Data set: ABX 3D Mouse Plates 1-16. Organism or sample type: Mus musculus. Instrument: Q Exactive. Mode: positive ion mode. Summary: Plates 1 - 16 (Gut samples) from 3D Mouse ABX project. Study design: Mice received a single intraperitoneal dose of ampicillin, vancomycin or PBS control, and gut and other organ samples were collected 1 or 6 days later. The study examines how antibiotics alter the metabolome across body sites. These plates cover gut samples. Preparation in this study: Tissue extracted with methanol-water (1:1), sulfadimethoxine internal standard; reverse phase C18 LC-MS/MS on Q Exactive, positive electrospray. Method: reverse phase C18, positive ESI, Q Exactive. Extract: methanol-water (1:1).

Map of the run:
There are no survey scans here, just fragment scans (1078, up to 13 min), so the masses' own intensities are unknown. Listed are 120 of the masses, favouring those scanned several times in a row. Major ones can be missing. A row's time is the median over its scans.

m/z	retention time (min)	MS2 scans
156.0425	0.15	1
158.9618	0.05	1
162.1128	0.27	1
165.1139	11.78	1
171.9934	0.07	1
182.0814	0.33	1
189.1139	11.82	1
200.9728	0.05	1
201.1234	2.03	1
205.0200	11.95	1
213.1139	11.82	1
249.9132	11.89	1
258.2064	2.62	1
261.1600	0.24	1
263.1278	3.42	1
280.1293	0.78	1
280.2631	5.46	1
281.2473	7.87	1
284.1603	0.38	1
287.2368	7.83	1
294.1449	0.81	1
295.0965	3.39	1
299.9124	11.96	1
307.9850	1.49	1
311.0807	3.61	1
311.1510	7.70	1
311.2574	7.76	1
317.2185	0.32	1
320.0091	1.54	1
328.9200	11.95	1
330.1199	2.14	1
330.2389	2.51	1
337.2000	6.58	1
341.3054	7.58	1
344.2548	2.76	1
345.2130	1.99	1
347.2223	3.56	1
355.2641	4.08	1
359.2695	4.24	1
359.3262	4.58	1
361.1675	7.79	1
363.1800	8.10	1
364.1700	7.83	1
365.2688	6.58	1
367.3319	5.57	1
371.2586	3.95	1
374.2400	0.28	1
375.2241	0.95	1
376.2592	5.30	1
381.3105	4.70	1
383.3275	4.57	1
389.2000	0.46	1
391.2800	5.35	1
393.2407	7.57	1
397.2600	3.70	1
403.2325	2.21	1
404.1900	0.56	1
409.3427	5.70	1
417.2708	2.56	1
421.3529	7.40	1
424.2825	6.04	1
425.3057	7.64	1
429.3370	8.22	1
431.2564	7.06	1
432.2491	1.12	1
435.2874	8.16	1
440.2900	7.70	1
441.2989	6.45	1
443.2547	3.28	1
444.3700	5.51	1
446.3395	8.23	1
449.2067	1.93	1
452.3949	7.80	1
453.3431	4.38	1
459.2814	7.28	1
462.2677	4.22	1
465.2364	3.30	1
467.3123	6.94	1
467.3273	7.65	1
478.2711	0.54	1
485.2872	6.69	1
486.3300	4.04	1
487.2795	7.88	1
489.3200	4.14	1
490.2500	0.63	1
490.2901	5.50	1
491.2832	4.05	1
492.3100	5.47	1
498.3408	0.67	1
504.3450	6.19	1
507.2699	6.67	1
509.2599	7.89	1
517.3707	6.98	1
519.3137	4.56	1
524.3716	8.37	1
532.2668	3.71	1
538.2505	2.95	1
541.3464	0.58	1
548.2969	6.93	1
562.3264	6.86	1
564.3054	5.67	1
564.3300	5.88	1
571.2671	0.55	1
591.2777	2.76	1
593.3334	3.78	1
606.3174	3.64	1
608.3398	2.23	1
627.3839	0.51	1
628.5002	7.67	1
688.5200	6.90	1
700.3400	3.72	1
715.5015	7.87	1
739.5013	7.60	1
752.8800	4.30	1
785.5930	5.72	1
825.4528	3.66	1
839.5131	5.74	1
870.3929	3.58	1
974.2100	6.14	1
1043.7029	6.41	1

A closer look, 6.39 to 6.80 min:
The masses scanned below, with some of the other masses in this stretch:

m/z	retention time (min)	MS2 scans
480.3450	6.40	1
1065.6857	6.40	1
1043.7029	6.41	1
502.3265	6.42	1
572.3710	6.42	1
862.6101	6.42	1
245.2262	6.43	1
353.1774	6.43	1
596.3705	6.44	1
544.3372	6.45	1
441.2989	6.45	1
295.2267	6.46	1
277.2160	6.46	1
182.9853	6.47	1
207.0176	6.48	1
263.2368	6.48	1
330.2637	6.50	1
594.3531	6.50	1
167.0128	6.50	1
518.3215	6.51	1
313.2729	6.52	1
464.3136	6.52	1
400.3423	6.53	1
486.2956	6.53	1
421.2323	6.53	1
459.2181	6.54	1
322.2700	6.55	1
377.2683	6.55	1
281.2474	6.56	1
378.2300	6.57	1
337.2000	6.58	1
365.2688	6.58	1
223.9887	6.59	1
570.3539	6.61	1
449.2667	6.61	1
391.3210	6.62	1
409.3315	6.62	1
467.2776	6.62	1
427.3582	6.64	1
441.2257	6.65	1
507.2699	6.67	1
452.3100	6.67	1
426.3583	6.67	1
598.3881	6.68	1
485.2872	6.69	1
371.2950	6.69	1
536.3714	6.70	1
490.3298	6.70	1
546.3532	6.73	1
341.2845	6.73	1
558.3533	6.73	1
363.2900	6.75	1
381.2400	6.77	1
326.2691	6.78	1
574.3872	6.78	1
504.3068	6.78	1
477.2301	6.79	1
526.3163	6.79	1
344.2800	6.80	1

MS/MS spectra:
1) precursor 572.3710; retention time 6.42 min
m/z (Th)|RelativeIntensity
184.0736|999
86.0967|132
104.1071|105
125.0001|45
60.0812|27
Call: lysophosphatidylcholine; LPC 22:4; C30H54NO7P; [M+H]+.
Peak formulas, by exact mass:
- 184.0736 = C5H15NO4P+
- 125.0001 = C2H6O4P+
- 104.1071 = C5H14NO+
- 86.0967 = C5H12N+

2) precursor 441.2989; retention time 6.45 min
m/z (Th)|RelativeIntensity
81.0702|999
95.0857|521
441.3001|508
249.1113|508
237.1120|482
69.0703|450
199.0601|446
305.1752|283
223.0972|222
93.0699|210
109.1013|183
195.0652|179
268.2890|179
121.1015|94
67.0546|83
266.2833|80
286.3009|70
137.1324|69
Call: C28H41O4+; most likely C28H40O4 as [M+H]+. No structure assigned. A better scan would help confirm this.
Peak formulas, by exact mass:
- 441.3001 = C28H41O4+ precursor
- 305.1752 = C18H25O4+
- 237.1120 = C13H17O4+
- 223.0972 = C12H15O4+
- 195.0652 = C10H11O4+
- 137.1324 = C10H17+
- 121.1015 = C9H13+
- 109.1013 = C8H13+
- 95.0857 = C7H11+
- 93.0699 = C7H9+
- 81.0702 = C6H9+
- 69.0703 = C5H9+
- 67.0546 = C5H7+
Ranked candidates for C28H40O4 [M+H]+:
- CC(C)=CCCC(C)=CCC1(CC=C(C)C)C(=O)C(CC=C(C)C)=C(O)C(C(=O)O)=C1C (4%)
- CC(=O)C1=C(O)C2(CC=C(C)C)CC(CC=C(C)C)C(C)(C)C(CC=C(C)C)(C1=O)C2=O (3%)
- CC(C)=CCC(=O)C1=C(O)C2(C)CC(CC=C(C)C)C(C)(C)C(CC=C(C)C)(C1=O)C2=O (3%)
- CC(=O)c1c(O)cc(OCC=C(C)CCC=C(C)C)c(CC=C(C)CCC=C(C)C)c1O (3%)
- none of these (87%)

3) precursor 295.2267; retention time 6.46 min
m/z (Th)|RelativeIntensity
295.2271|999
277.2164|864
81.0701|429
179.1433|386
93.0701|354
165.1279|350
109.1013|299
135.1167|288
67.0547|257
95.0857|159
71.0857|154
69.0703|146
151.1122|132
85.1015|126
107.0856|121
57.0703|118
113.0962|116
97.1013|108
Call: Probably FA 18:3;O, C18H30O3, as [M+H]+.
Peak formulas, by exact mass:
- 295.2271 = C18H31O3+ precursor
- 277.2164 = C18H29O2+ (H2O lost)
- 179.1433 = C12H19O+
- 165.1279 = C11H17O+
- 151.1122 = C10H15O+
- 135.1167 = C10H15+
- 113.0962 = C7H13O+
- 109.1013 = C8H13+
- 107.0856 = C8H11+
- 97.1013 = C7H13+
- 95.0857 = C7H11+
- 93.0701 = C7H9+
- 85.1015 = C6H13+
- 81.0701 = C6H9+
- 71.0857 = C5H11+
- 69.0703 = C5H9+
- 67.0547 = C5H7+
- 57.0703 = C4H9+

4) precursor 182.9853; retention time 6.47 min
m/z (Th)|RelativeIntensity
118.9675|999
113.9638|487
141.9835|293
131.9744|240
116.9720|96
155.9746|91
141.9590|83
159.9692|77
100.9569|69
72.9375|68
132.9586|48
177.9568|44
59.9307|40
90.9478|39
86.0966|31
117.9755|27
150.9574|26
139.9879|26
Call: Reads as inorganic or metal-containing ion.

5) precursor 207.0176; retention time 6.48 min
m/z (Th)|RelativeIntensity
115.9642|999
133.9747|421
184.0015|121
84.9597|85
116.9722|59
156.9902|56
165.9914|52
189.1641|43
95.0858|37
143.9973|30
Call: Reads as inorganic or metal-containing ion.

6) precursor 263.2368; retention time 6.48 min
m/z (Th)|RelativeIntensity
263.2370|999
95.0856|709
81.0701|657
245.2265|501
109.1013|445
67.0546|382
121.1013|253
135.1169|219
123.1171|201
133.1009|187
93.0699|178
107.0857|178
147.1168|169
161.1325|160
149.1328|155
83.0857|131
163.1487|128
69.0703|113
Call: Composition C18H31O+; not identified further. Class: Fatty Acyls.
Peak formulas, by exact mass:
- 263.2370 = C18H31O+ precursor
- 245.2265 = C18H29+ (H2O lost)
- 163.1487 = C12H19+
- 161.1325 = C12H17+
- 149.1328 = C11H17+
- 147.1168 = C11H15+
- 135.1169 = C10H15+
- 133.1009 = C10H13+
- 123.1171 = C9H15+
- 121.1013 = C9H13+
- 109.1013 = C8H13+
- 107.0857 = C8H11+
- 95.0856 = C7H11+
- 93.0699 = C7H9+
- 83.0857 = C6H11+
- 81.0701 = C6H9+
- 69.0703 = C5H9+
- 67.0546 = C5H7+

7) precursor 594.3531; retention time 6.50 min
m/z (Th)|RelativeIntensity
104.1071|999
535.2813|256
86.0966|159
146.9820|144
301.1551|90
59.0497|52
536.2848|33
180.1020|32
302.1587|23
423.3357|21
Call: Comes out with scan 1, and the two masses fit one molecule, C30H54NO7P, as [M+H]+ there and [M+Na]+ here. Tentatively the lipid LPC 22:4 (C30H54NO7P, [M+Na]+).
Peak formulas, by exact mass:
- 535.2813 = C27H45NaO7P+ (C3H9N lost)
- 301.1551 = C13H27NaO4P+
- 146.9820 = C2H5NaO4P+
- 104.1071 = C5H14NO+
- 86.0966 = C5H12N+
- 59.0497 = C3H7O+

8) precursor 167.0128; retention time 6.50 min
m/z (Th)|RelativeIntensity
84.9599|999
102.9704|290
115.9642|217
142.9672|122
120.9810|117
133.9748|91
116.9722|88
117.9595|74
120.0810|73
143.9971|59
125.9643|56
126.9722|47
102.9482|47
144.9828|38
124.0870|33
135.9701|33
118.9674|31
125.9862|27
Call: Reads as inorganic or metal-containing ion.

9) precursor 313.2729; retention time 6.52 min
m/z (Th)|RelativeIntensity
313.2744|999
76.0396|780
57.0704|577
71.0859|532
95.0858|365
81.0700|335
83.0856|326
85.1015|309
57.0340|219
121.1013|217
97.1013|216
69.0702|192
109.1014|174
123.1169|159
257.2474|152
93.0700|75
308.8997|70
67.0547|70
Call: Composition C19H37O3+; not identified further. Class: Glycerolipids.
Peak formulas, by exact mass:
- 313.2744 = C19H37O3+ precursor
- 257.2474 = C16H33O2+ (C3H4O lost)
- 123.1169 = C9H15+
- 121.1013 = C9H13+
- 109.1014 = C8H13+
- 97.1013 = C7H13+
- 95.0858 = C7H11+
- 93.0700 = C7H9+
- 85.1015 = C6H13+
- 83.0856 = C6H11+
- 81.0700 = C6H9+
- 71.0859 = C5H11+
- 69.0702 = C5H9+
- 67.0547 = C5H7+
- 57.0704 = C4H9+
- 57.0340 = C3H5O+

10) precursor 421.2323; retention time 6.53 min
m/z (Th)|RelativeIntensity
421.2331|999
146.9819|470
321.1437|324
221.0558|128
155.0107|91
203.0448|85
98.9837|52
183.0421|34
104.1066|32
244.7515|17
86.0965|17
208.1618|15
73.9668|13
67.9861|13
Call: [M+Na]+ of C18H39O7P, probably Tri(butoxyethyl)phosphate, CCCCOCCOP(=O)(OCCOCCCC)OCCOCCCC. Class: Organic phosphoric acids and derivatives.
Peak formulas, by exact mass:
- 421.2331 = C18H39NaO7P+ precursor
- 321.1437 = C12H27NaO6P+
- 221.0558 = C6H15NaO5P+
- 203.0448 = C6H13NaO4P+
- 146.9819 = C2H5NaO4P+
Ranked candidates for C18H39O7P [M+Na]+:
- Tri(butoxyethyl)phosphate, CCCCOCCOP(=O)(OCCOCCCC)OCCOCCCC (85%)
- tris[2-(2-methylpropoxy)ethyl] phosphate, CC(C)COCCOP(=O)(OCCOCC(C)C)OCCOCC(C)C (3%)
- none of these (12%)

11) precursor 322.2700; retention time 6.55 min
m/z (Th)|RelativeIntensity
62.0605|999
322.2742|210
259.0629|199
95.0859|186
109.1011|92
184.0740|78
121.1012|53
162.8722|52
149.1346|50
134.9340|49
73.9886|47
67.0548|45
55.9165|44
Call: By mass alone: 121.1012 C9H13+, 109.1011 C8H13+, 95.0859 C7H11+, 62.0605 C2H8NO+.

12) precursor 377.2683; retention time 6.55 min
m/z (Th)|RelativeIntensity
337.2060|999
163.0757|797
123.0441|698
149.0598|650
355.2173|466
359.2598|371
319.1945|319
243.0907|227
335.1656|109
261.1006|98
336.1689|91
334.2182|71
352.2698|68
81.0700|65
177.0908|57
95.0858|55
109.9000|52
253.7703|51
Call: Best ion formula, uncertain: C23H37O4+. Another ion of the same compound would help confirm this.
Peak formulas, by exact mass:
- 359.2598 = C23H35O3+ (H2O lost)
- 177.0908 = C11H13O2+
- 163.0757 = C10H11O2+
- 149.0598 = C9H9O2+
- 123.0441 = C7H7O2+
- 95.0858 = C7H11+
- 81.0700 = C6H9+

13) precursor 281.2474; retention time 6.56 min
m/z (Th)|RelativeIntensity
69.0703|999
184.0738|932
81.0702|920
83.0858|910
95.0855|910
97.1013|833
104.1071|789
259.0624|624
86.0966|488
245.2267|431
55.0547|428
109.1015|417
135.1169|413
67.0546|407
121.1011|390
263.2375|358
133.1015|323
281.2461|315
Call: Precursor loses H2O to 263.2375, 2 H2O to 245.2267. By mass alone: 135.1169 C10H15+, 121.1011 C9H13+, 109.1015 C8H13+, 97.1013 C7H13+, 95.0855 C7H11+, 83.0858 C6H11+, 81.0702 C6H9+, 69.0703 C5H9+, 67.0546 C5H7+, 55.0547 C4H7+.

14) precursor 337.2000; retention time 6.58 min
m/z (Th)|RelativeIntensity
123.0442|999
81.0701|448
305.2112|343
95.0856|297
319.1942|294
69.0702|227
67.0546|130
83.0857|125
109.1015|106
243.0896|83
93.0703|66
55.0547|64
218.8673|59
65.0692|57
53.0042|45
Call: By mass alone: 123.0442 C7H7O2+, 109.1015 C8H13+, 95.0856 C7H11+, 93.0703 C7H9+, 83.0857 C6H11+, 81.0701 C6H9+, 69.0702 C5H9+, 67.0546 C5H7+, 55.0547 C4H7+. Candidate ion formulas, none certain: C19H29O5+ 0.39.

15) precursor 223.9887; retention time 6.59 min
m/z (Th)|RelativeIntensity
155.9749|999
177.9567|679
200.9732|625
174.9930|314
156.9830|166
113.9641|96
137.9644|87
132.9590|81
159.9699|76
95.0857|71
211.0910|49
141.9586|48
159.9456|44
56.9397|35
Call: Reads as inorganic or metal-containing ion.

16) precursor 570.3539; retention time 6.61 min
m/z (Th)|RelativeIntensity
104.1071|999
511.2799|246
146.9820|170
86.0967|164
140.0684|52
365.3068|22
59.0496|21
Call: Tentatively the lipid LPC 20:2 (C28H54NO7P, [M+Na]+).
Peak formulas, by exact mass:
- 511.2799 = C25H45NaO7P+ (C3H9N lost)
- 146.9820 = C2H5NaO4P+
- 140.0684 = C5H11NNaO2+
- 104.1071 = C5H14NO+
- 86.0967 = C5H12N+

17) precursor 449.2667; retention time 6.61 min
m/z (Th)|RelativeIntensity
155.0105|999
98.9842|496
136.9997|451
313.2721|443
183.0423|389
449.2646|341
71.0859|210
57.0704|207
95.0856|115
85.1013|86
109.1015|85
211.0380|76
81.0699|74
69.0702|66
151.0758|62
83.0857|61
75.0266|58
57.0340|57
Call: C22H42O7P+; most likely C22H41O7P as [M+H]+. No structure assigned. Another ion of the same compound would help confirm this.
Peak formulas, by exact mass:
- 449.2646 = C22H42O7P+ precursor
- 183.0423 = C5H12O5P+
- 155.0105 = C3H8O5P+
- 151.0758 = C9H11O2+
- 136.9997 = C3H6O4P+
- 109.1015 = C8H13+
- 98.9842 = H4O4P+
- 95.0856 = C7H11+
- 85.1013 = C6H13+
- 83.0857 = C6H11+
- 81.0699 = C6H9+
- 71.0859 = C5H11+
- 69.0702 = C5H9+
- 57.0704 = C4H9+
- 57.0340 = C3H5O+

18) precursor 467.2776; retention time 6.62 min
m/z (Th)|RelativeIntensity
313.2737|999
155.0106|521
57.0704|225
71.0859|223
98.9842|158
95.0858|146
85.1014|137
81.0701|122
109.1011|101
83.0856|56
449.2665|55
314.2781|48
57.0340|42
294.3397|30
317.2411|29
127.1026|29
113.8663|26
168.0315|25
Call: Best ion formula, uncertain: C22H44O8P+. Class: Glycerophospholipids.
Peak formulas, by exact mass:
- 449.2665 = C22H42O7P+ (H2O lost)
- 313.2737 = C19H37O3+
- 155.0106 = C3H8O5P+
- 109.1011 = C8H13+
- 98.9842 = H4O4P+
- 95.0858 = C7H11+
- 85.1014 = C6H13+
- 83.0856 = C6H11+
- 81.0701 = C6H9+
- 71.0859 = C5H11+
- 57.0704 = C4H9+
- 57.0340 = C3H5O+

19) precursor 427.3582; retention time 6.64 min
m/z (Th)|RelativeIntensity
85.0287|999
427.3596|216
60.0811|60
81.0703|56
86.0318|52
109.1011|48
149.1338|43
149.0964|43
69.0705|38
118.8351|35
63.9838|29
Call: Candidate ion formulas, none certain: C29H47O2+ 0.66. If C29H47O2+: assigned ions: 149.0964 C10H13O+, 109.1011 C8H13+, 85.0287 C4H5O2+, 81.0703 C6H9+.

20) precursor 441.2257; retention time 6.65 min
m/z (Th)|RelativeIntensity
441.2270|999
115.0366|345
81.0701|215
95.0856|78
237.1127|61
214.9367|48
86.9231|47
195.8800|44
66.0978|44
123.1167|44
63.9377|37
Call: Best ion formula, uncertain: C24H34NaO6+. A better scan would help confirm this.
Peak formulas, by exact mass:
- 441.2270 = C24H34NaO6+ precursor
- 237.1127 = C13H17O4+
- 123.1167 = C9H15+
- 115.0366 = C3H8NaO3+
- 95.0856 = C7H11+
- 81.0701 = C6H9+

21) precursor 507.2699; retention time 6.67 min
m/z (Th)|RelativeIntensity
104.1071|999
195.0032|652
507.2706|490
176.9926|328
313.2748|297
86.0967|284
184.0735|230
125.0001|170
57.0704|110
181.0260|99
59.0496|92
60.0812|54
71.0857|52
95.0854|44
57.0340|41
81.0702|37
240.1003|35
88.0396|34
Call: By mass alone: 104.1071 C5H14NO+, 86.0967 C5H12N+, 71.0857 C5H11+, 60.0812 C3H10N+, 59.0496 C3H7O+, 57.0704 C4H9+. Commonly read as 104.1071 (choline), though other structures fit.

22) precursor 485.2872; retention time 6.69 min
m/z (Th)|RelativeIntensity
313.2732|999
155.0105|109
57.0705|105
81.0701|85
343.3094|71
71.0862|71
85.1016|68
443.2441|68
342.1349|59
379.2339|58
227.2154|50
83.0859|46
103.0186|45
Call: Tentatively the lipid LPG 16:0 (C22H45O9P, [M+H]+). A better scan would help confirm this.
Peak formulas, by exact mass:
- 313.2732 = C19H37O3+
- 155.0105 = C3H8O5P+
- 85.1016 = C6H13+
- 83.0859 = C6H11+
- 81.0701 = C6H9+
- 71.0862 = C5H11+
- 57.0705 = C4H9+

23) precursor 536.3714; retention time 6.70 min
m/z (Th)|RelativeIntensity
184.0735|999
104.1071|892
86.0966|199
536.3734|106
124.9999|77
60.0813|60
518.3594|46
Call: [M+H]+ of LPC 19:1, C27H54NO7P (rule-based lipid annotation).
Peak formulas, by exact mass:
- 536.3734 = C27H55NO7P+ precursor
- 518.3594 = C27H53NO6P+ (H2O lost)
- 184.0735 = C5H15NO4P+
- 124.9999 = C2H6O4P+
- 104.1071 = C5H14NO+
- 86.0966 = C5H12N+
- 60.0813 = C3H10N+

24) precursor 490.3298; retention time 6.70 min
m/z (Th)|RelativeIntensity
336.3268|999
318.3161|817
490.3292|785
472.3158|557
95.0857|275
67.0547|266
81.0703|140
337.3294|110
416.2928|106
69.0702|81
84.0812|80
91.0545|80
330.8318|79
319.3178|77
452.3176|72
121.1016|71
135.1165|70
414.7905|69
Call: Tentatively the lipid LPE O-20:3 (C25H48NO6P, [M+H]+).
Peak formulas, by exact mass:
- 490.3292 = C25H49NO6P+ precursor
- 416.2928 = C22H43NO4P+ (C3H6O2 lost)
- 336.3268 = C22H42NO+
- 318.3161 = C22H40N+
- 135.1165 = C10H15+
- 121.1016 = C9H13+
- 95.0857 = C7H11+
- 91.0545 = C7H7+
- 84.0812 = C5H10N+
- 81.0703 = C6H9+
- 69.0702 = C5H9+
- 67.0547 = C5H7+

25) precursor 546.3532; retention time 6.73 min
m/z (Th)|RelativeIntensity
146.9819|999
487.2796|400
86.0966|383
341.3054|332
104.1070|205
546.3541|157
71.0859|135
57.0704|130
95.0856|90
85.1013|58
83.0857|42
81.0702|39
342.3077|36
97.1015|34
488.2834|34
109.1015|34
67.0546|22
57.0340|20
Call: C26H54NNaO7P+; most likely C26H54NO7P as [M+Na]+. No structure assigned. Class: Glycerophospholipids.
Peak formulas, by exact mass:
- 546.3541 = C26H54NNaO7P+ precursor
- 487.2796 = C23H45NaO7P+ (C3H9N lost)
- 341.3054 = C21H41O3+
- 146.9819 = C2H5NaO4P+
- 104.1070 = C5H14NO+
- 95.0856 = C7H11+
- 86.0966 = C5H12N+
- 85.1013 = C6H13+
- 83.0857 = C6H11+
- 71.0859 = C5H11+
- 57.0704 = C4H9+

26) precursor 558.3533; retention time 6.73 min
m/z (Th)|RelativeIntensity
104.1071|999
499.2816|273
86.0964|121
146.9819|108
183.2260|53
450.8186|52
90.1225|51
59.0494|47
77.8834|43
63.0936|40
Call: Appears at about the same time as scan 23, and the two masses fit one molecule, C27H54NO7P, as [M+H]+ there and [M+Na]+ here. Tentatively the lipid LPC 19:1 (C27H54NO7P, [M+Na]+).
Peak formulas, by exact mass:
- 499.2816 = C24H45NaO7P+ (C3H9N lost)
- 146.9819 = C2H5NaO4P+
- 104.1071 = C5H14NO+
- 86.0964 = C5H12N+
- 59.0494 = C3H7O+

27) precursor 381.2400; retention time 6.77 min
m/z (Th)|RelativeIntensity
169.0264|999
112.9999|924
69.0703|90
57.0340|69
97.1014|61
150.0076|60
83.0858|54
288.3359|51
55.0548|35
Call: Best ion formula, uncertain: C23H34NaO3+. Another ion of the same compound would help confirm this.
Peak formulas, by exact mass:
- 169.0264 = C9H6NaO2+
- 97.1014 = C7H13+
- 83.0858 = C6H11+
- 69.0703 = C5H9+
- 57.0340 = C3H5O+

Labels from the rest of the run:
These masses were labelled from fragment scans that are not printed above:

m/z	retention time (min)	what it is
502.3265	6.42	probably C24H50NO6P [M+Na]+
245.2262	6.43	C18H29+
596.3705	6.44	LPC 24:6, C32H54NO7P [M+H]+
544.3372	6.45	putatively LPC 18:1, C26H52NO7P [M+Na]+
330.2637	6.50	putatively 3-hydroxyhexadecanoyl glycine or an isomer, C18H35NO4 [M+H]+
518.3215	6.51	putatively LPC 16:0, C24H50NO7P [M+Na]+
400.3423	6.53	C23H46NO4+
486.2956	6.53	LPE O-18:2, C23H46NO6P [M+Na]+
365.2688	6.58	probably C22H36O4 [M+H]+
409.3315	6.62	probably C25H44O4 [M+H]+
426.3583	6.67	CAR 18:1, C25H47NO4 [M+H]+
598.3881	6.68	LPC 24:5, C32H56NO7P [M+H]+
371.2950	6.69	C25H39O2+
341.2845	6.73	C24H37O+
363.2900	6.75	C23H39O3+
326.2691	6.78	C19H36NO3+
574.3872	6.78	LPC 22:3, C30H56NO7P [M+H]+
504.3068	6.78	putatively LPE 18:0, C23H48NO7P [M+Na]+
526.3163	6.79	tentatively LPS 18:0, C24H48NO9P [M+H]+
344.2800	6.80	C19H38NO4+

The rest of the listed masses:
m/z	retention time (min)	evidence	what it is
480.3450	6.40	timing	probably [M+H]+ of the molecule that gives 502.3265 (C24H50NO6P)
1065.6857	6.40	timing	probably [2M+Na]+ of the molecule that gives 544.3372 (putatively LPC 18:1)
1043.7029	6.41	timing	probably [2M+H]+ of the molecule that gives 544.3372 (putatively LPC 18:1)
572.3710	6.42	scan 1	LPC 22:4, C30H54NO7P [M+H]+
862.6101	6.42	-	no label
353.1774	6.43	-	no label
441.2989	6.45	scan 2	probably C28H40O4 [M+H]+
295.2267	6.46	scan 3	likely FA 18:3;O, C18H30O3 [M+H]+
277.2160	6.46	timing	probably [M+H-H2O]+ of the molecule that gives 295.2267 (likely FA 18:3;O)
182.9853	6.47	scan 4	probably an inorganic or metal-containing ion
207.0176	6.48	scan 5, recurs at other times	probably an inorganic or metal-containing ion (perhaps background, or a peak's tail)
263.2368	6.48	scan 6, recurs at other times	C18H31O+ (perhaps background, or a peak's tail)
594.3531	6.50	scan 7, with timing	probably [M+Na]+ of the molecule that gives 572.3710 (LPC 22:4)
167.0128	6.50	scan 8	probably an inorganic or metal-containing ion
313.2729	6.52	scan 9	C19H37O3+
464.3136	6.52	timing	probably [M+H]+ of the molecule that gives 486.2956 (LPE O-18:2)
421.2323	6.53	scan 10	likely Tri(butoxyethyl)phosphate, C18H39O7P [M+Na]+, usually a lab contaminant
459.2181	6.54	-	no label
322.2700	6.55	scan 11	no label
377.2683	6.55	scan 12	tentatively C23H37O4+
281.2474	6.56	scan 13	no label
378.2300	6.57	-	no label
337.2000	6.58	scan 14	no label
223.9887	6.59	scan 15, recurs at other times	probably an inorganic or metal-containing ion (perhaps background, or a peak's tail)
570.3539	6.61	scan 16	tentatively LPC 20:2, C28H54NO7P [M+Na]+
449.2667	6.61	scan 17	probably C22H41O7P [M+H]+
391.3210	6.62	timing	probably [M+H-H2O]+ of the molecule that gives 409.3315 (C25H44O4)
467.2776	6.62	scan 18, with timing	probably [M+H-H2O]+ of the molecule that gives 485.2872 (tentatively LPG 16:0)
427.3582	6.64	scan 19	no label
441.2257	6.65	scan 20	tentatively C24H34NaO6+
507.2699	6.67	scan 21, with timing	probably [M+Na]+ of the molecule that gives 485.2872 (tentatively LPG 16:0)
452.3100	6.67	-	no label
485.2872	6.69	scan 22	tentatively LPG 16:0, C22H45O9P [M+H]+
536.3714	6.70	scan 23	LPC 19:1, C27H54NO7P [M+H]+
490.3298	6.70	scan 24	tentatively LPE O-20:3, C25H48NO6P [M+H]+
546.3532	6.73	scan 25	probably C26H54NO7P [M+Na]+
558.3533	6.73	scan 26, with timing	probably [M+Na]+ of the molecule that gives 536.3714 (LPC 19:1)
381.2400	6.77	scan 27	tentatively C23H34NaO3+
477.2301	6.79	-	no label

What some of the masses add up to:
- At 6.42 min, 2 masses probably come from one molecule, C24H50NO6P: 502.3265 [M+Na]+ and 480.3450 [M+H]+.
- At 6.42 min, 2 masses probably come from one molecule, LPC 22:4 (C30H54NO7P): 572.3710 [M+H]+ and 594.3531 [M+Na]+.
- At 6.45 min, 3 masses probably come from one molecule, putatively LPC 18:1 (C26H52NO7P): 544.3372 [M+Na]+, 1043.7029 [2M+H]+ and 1065.6857 [2M+Na]+.
- At 6.46 min, 2 masses probably come from one molecule, likely FA 18:3;O (C18H30O3): 295.2267 [M+H]+ and 277.2160 [M+H-H2O]+.
- At 6.53 min, 2 masses probably come from one molecule, LPE O-18:2 (C23H46NO6P): 486.2956 [M+Na]+ and 464.3136 [M+H]+.
- At 6.62 min, 2 masses probably come from one molecule, C25H44O4: 409.3315 [M+H]+ and 391.3210 [M+H-H2O]+.
- At 6.69 min, 3 masses probably come from one molecule, tentatively LPG 16:0 (C22H45O9P): 485.2872 [M+H]+, 507.2699 [M+Na]+ and 467.2776 [M+H-H2O]+.
- At 6.70 min, 2 masses probably come from one molecule, LPC 19:1 (C27H54NO7P): 536.3714 [M+H]+ and 558.3533 [M+Na]+.